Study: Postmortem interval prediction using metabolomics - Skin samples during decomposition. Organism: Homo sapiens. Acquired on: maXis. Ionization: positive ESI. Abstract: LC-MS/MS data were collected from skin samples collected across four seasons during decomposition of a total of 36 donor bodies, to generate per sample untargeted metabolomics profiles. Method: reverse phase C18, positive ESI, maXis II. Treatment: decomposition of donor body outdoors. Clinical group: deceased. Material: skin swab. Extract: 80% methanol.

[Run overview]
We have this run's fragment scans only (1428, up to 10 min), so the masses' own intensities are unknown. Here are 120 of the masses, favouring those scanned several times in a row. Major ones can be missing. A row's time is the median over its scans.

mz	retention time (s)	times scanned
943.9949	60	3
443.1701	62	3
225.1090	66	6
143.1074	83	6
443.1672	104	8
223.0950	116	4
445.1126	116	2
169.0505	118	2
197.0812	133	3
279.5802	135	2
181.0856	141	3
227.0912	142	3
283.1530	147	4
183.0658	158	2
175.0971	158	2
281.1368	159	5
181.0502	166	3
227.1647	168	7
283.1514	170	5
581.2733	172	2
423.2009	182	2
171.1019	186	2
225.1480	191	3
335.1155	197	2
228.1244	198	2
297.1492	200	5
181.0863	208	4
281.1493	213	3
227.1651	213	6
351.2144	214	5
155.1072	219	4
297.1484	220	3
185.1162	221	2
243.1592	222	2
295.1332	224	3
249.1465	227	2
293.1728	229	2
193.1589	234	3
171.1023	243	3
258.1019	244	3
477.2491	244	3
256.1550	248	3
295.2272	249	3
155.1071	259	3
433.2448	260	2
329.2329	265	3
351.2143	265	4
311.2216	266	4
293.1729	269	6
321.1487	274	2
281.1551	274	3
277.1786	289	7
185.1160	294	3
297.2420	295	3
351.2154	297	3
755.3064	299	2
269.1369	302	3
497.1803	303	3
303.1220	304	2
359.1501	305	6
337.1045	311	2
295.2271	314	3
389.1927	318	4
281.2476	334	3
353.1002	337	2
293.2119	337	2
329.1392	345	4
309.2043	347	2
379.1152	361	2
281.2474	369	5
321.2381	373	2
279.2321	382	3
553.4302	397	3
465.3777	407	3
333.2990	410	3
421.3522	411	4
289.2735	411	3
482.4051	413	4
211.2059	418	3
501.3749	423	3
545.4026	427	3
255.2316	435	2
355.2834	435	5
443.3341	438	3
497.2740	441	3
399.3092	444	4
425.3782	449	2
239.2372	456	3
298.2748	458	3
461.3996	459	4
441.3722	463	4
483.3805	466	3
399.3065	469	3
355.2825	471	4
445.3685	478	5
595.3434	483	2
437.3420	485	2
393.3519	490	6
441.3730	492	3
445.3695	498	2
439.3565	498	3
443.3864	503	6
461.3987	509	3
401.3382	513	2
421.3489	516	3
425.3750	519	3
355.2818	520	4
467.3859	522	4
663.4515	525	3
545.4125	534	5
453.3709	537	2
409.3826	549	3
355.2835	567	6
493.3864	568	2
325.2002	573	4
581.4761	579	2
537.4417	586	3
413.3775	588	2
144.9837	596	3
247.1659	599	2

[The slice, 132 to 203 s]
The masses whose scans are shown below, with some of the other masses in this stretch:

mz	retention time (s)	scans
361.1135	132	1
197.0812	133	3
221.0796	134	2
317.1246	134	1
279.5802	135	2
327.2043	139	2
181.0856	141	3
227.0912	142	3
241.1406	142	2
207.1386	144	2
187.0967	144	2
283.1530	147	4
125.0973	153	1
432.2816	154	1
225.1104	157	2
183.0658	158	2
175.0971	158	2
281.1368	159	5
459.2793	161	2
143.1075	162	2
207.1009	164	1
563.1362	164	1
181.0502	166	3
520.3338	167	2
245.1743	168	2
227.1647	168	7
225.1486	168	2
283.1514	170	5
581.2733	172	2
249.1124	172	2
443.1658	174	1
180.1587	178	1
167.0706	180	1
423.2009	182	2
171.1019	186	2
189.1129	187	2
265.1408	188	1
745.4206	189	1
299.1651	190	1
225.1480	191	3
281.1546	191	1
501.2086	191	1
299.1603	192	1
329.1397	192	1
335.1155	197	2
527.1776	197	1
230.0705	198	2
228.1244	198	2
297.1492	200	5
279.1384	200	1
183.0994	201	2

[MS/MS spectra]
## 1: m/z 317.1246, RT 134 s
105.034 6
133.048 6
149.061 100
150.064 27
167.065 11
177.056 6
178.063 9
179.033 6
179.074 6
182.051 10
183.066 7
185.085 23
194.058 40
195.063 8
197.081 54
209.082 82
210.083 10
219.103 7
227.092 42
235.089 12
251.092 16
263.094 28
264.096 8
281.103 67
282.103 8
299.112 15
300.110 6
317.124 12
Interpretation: Ion formula C14H21O8+; adduct and structure open. May be an in-source fragment.
Fragment ions:
- 105.034 C7H5O+
- 149.061 C9H9O2+
- 183.066 C9H11O4+
- 197.081 C10H13O4+
- 209.082 C11H13O4+
- 219.103 C13H15O3+
- 227.092 C11H15O5+ loss of C3H6O3
- 251.092 C13H15O5+
- 263.094 C14H15O5+ loss of 3 H2O
- 281.103 C14H17O6+ loss of 2 H2O
- 299.112 C14H19O7+ loss of H2O
- 317.124 C14H21O8+ precursor

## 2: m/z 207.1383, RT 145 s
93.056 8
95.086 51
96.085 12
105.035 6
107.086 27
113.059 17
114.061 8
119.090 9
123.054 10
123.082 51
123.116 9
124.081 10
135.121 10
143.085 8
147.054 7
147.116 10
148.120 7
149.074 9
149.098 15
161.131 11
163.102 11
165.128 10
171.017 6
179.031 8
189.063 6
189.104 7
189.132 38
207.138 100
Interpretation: Ion formula C13H19O2+; adduct and structure open.
Fragment ions:
- 95.086 C7H11+
- 105.035 C7H5O+
- 107.086 C8H11+
- 113.059 C6H9O2+ loss of C7H10
- 123.082 C8H11O+ loss of C5H8O
- 123.116 C9H15+ loss of C4H4O2
- 143.085 C11H11+
- 147.116 C11H15+ loss of C2H4O2
- 149.098 C10H13O+ loss of C3H6O
- 161.131 C12H17+ loss of CH2O2
- 165.128 C11H17O+ loss of C2H2O
- 207.138 C13H19O2+ precursor

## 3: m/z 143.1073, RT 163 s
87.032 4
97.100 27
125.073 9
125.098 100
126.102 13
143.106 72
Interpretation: Ion C8H15O2+, likely [M+H]+ of C8H14O2; structure open.
Fragment ions:
- 97.100 C7H13+ loss of CH2O2
- 125.098 C8H13O+ loss of H2O
- 143.106 C8H15O2+ precursor
Chance of each structure for C8H14O2 [M+H]+:
- gamma-Octanolactone, CCCCC1CCC(=O)O1: 5%
- 3,6-Octanedione, CCC(=O)CCC(=O)CC: 4%
- 6-methylheptane-2,5-dione, CC(=O)CCC(=O)C(C)C: 4%
- 3-methylheptane-2,6-dione, CC(=O)CCC(C)C(C)=O: 3%
- 2,5-Octanedione, CCCC(=O)CCC(C)=O: 3%
- not listed: 81%

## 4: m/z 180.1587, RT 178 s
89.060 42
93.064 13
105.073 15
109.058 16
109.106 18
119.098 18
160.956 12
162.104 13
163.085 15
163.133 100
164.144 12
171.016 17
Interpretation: Best ion formula, uncertain: C8H22NO3+.

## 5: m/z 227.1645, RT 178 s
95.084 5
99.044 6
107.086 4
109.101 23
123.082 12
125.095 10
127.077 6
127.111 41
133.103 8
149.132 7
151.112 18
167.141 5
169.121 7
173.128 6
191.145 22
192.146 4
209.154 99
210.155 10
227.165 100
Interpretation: Ion formula C13H23O3+; adduct and structure open.
Fragment ions:
- 99.044 C5H7O2+
- 107.086 C8H11+
- 109.101 C8H13+
- 123.082 C8H11O+
- 125.095 C8H13O+
- 127.077 C7H11O2+
- 127.111 C8H15O+
- 149.132 C11H17+ loss of C2H6O3
- 151.112 C10H15O+ loss of C3H8O2
- 169.121 C10H17O2+ loss of C3H6O
- 191.145 C13H19O+ loss of 2 H2O
- 209.154 C13H21O2+ loss of H2O
- 227.165 C13H23O3+ precursor

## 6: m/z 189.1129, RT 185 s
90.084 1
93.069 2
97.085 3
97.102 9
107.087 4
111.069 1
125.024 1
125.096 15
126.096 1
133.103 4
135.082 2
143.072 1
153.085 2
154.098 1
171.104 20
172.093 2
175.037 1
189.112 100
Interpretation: Formula C9H16O4, ion [M+H]+. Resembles Azelaic acid (O=C(O)CCCCCCCC(=O)O) but not peak for peak; possibly an isomer. Lipid shorthand: FA 9:1;O2. (Lipids and lipid-like molecules / Fatty Acyls).
Fragment ions:
- 93.069 C7H9+
- 97.102 C7H13+ loss of C2H4O4
- 107.087 C8H11+
- 125.096 C8H13O+ loss of CH2O2 + H2O
- 135.082 C9H11O+ loss of 3 H2O
- 171.104 C9H15O3+ loss of H2O
- 189.112 C9H17O4+ precursor

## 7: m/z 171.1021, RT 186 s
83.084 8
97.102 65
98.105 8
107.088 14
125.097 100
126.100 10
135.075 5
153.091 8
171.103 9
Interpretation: Comes out with scan 6, and together they fit one molecule, C9H16O4, as [M+H]+ there and [M+H-H2O]+ here. The ion is then C9H15O3+.
Fragment ions:
- 83.084 C6H11+ loss of C3H4O3
- 97.102 C7H13+ loss of C2H2O3
- 125.097 C8H13O+ loss of CH2O2
- 153.091 C9H13O2+ loss of H2O
- 171.103 C9H15O3+ precursor
Chance of each structure for C9H14O3 [M+H]+:
- 3-butyl-3-methyloxolane-2,5-dione, CCCCC1(C)CC(=O)OC1=O: 5%
- 3,3,4,4-tetramethyloxane-2,6-dione, CC1(C)CC(=O)OC(=O)C1(C)C: 5%
- 3-methyl-3-propyloxane-2,6-dione, CCCC1(C)CCC(=O)OC1=O: 3%
- not listed: 87%

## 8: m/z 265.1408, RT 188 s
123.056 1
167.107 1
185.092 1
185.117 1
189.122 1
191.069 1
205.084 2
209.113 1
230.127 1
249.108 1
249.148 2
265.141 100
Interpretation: Best ion formula, uncertain: C15H21O4+. A better scan would help confirm this.

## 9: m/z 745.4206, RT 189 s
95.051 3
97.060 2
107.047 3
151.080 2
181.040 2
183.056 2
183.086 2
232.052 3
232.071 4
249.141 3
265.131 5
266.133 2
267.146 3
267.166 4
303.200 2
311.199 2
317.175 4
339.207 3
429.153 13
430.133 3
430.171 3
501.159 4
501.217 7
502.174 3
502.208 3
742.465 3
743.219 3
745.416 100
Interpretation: Best ion formula, uncertain: C32H66NaO17+. This ion alone may not settle the call.

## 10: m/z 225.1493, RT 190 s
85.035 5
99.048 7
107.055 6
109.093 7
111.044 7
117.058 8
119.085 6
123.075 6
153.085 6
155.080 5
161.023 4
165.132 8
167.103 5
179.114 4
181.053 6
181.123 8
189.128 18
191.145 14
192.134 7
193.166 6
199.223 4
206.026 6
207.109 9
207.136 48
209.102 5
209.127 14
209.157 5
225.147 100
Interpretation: Best ion formula, uncertain: C13H21O3+.

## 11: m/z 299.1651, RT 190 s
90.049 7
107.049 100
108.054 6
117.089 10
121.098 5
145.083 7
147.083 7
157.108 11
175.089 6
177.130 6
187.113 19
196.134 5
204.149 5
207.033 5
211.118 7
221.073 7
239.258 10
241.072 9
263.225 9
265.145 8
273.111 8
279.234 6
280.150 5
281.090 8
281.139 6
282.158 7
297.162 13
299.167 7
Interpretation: Best ion formula, uncertain: C19H23O3+.
Fragment ions:
- 107.049 C7H7O+
- 187.113 C13H15O+
- 299.167 C19H23O3+ precursor

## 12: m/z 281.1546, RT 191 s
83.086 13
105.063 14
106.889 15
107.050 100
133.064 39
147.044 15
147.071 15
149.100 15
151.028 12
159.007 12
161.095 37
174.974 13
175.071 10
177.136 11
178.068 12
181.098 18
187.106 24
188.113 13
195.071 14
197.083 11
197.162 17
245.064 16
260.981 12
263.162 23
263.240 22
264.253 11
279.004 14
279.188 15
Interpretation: Best ion formula, uncertain: C19H21O2+. A better scan would help confirm this. Some main peaks are unassigned, so the spectrum may be mixed.

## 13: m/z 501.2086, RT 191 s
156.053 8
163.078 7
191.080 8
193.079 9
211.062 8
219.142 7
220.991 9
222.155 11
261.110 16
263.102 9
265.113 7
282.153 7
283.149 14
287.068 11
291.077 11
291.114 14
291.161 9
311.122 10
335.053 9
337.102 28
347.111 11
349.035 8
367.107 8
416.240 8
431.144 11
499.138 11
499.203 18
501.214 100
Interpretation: Best ion formula, uncertain: C25H34NaO9+. This ion alone may not settle the call.

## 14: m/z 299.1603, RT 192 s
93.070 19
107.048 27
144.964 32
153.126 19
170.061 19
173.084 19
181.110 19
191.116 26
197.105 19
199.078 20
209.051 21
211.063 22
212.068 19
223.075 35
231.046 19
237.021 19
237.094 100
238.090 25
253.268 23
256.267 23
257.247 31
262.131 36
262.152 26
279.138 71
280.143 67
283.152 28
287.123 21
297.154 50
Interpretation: Best ion formula, uncertain: C19H23O3+. A better scan would help confirm this. Some main peaks are unassigned, so the spectrum may be mixed.

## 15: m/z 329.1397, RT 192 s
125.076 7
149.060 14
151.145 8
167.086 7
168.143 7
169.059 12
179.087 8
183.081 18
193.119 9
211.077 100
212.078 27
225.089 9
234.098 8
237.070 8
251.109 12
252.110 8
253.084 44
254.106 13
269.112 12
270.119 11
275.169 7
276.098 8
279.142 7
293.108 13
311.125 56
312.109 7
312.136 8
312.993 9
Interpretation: Best ion formula, uncertain: C19H21O5+.
Fragment ions:
- 149.060 C9H9O2+
- 167.086 C13H11+
- 179.087 C14H11+
- 183.081 C13H11O+
- 211.077 C14H11O2+
- 225.089 C15H13O2+
- 251.109 C17H15O2+ loss of C2H6O3
- 253.084 C16H13O3+ loss of C3H8O2
- 311.125 C19H19O4+ loss of H2O
Chance of each structure for C19H20O5 [M+H]+:
- (2,3,6,7-tetramethoxyphenanthren-9-yl)methanol, COc1cc2cc(CO)c3cc(OC)c(OC)cc3c2cc1OC: 18%
- COc1ccc2cc1Oc1ccc(cc1)CC(O)COC(=O)CC2: 3%
- not listed: 79%

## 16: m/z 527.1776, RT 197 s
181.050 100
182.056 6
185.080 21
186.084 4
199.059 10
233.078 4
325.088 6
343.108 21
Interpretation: Tentatively COc1cc(C(=O)OCC2OC(Oc3cc(OC)c(OC)c(OC)c3)C(O)C(O)C2O)cc(OC)c1O or a related isomer (C24H30O13, [M+H]+). Class: Tannins.
Fragment ions:
- 181.050 C9H9O4+
- 185.080 C9H13O4+
- 199.059 C9H11O5+
Chance of each structure for C24H30O13 [M+H]+:
- COc1cc(C(=O)OCC2OC(Oc3cc(OC)c(OC)c(OC)c3)C(O)C(O)C2O)cc(OC)c1O: 12%
- COc1cc(OC)c(OC2OC(COC(=O)c3cc(OC)c(O)c(OC)c3)C(O)C(O)C2O)c(OC)c1 (in silico): 4%
- not listed: 84%

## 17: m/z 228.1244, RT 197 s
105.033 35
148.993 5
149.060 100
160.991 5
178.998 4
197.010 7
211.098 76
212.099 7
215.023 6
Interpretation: [M+NH4]+ of C11H14O4; best candidate, uncertain: 2-(2-Hydroxyethoxy)ethyl benzoate, O=C(OCCOCCO)c1ccccc1. Class: Benzene and substituted derivatives. A better scan would help confirm this.
Fragment ions:
- 105.033 C7H5O+
- 149.060 C9H9O2+
- 211.098 C11H15O4+ loss of NH3
Chance of each structure for C11H14O4 [M+NH4]+:
- 2-(2-Hydroxyethoxy)ethyl benzoate, O=C(OCCOCCO)c1ccccc1: 70%
- not listed: 30%

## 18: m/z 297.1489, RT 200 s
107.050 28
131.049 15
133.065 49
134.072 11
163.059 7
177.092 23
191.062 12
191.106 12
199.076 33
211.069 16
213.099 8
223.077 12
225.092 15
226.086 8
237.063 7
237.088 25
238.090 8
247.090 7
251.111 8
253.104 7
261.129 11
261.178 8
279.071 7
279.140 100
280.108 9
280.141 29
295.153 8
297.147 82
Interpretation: Ion formula C19H21O3+; adduct and structure open.
Fragment ions:
- 107.050 C7H7O+
- 131.049 C9H7O+
- 133.065 C9H9O+
- 177.092 C11H13O2+
- 191.106 C12H15O2+
- 199.076 C13H11O2+ loss of C6H10O
- 223.077 C15H11O2+ loss of C4H10O
- 225.092 C15H13O2+ loss of C4H8O
- 261.129 C19H17O+ loss of 2 H2O
- 279.140 C19H19O2+ loss of H2O
- 297.147 C19H21O3+ precursor

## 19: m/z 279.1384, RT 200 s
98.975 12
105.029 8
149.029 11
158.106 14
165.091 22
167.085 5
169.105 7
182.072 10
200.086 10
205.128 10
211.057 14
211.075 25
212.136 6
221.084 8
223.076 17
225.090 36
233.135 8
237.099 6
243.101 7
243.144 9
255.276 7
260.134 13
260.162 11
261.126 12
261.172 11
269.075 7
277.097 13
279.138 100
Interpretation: Ion formula C19H19O2+; adduct and structure open. A better scan would help confirm this.

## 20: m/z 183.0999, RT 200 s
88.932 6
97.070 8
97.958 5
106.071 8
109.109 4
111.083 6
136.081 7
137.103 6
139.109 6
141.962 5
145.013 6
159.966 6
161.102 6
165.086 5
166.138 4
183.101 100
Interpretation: Ion formula C10H15O3+; adduct and structure open. A better scan would help confirm this.

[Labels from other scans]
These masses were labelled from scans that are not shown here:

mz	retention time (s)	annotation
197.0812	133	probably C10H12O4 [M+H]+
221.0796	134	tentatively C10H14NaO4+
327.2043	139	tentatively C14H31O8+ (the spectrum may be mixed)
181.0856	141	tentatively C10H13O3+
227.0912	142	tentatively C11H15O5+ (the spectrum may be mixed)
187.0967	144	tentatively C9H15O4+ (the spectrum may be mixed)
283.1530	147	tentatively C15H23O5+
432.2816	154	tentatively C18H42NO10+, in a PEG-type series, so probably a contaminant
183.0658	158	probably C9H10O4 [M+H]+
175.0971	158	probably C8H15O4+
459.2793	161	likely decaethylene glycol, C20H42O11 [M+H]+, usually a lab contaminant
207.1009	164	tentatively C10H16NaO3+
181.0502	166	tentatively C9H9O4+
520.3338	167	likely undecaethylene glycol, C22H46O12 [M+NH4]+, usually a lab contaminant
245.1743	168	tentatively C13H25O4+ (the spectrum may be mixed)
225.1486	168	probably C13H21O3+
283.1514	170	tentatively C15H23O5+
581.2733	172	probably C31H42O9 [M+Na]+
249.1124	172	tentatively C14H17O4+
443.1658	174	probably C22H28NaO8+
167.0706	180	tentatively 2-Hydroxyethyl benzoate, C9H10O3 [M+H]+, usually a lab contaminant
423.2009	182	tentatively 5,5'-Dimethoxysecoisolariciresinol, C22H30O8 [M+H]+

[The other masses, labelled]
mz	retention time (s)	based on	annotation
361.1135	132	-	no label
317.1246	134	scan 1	C14H21O8+
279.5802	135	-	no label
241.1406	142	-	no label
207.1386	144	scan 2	C13H19O2+
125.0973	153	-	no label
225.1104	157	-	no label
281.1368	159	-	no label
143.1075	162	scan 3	probably C8H14O2 [M+H]+
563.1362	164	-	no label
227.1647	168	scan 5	C13H23O3+
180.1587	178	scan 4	tentatively C8H22NO3+
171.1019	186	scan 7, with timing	probably [M+H-H2O]+ of the molecule that gives 189.1129 (tentatively Azelaic acid or an isomer)
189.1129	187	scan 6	tentatively Azelaic acid or an isomer, C9H16O4 [M+H]+
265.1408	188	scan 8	tentatively C15H21O4+
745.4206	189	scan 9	tentatively C32H66NaO17+
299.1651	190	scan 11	tentatively C19H23O3+
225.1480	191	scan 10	tentatively C13H21O3+
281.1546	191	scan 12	tentatively C19H21O2+ (the spectrum may be mixed)
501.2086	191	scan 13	tentatively C25H34NaO9+
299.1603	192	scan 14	tentatively C19H23O3+ (the spectrum may be mixed)
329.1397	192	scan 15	tentatively C19H21O5+
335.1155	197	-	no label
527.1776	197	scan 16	tentatively COc1cc(C(=O)OCC2OC(Oc3cc(OC)c(OC)c(OC)c3)C(O)C(O)C2O)cc(OC)c1O or an isomer, C24H30O13 [M+H]+
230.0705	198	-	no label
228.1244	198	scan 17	tentatively 2-(2-Hydroxyethoxy)ethyl benzoate, C11H14O4 [M+NH4]+, usually a lab contaminant
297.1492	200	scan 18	C19H21O3+
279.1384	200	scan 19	probably C19H19O2+
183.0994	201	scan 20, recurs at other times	probably C10H15O3+ (perhaps background, or a peak's tail)

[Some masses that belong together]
- At 187 s, 2 masses probably come from one molecule, tentatively Azelaic acid or an isomer (C9H16O4): 189.1129 [M+H]+ and 171.1019 [M+H-H2O]+.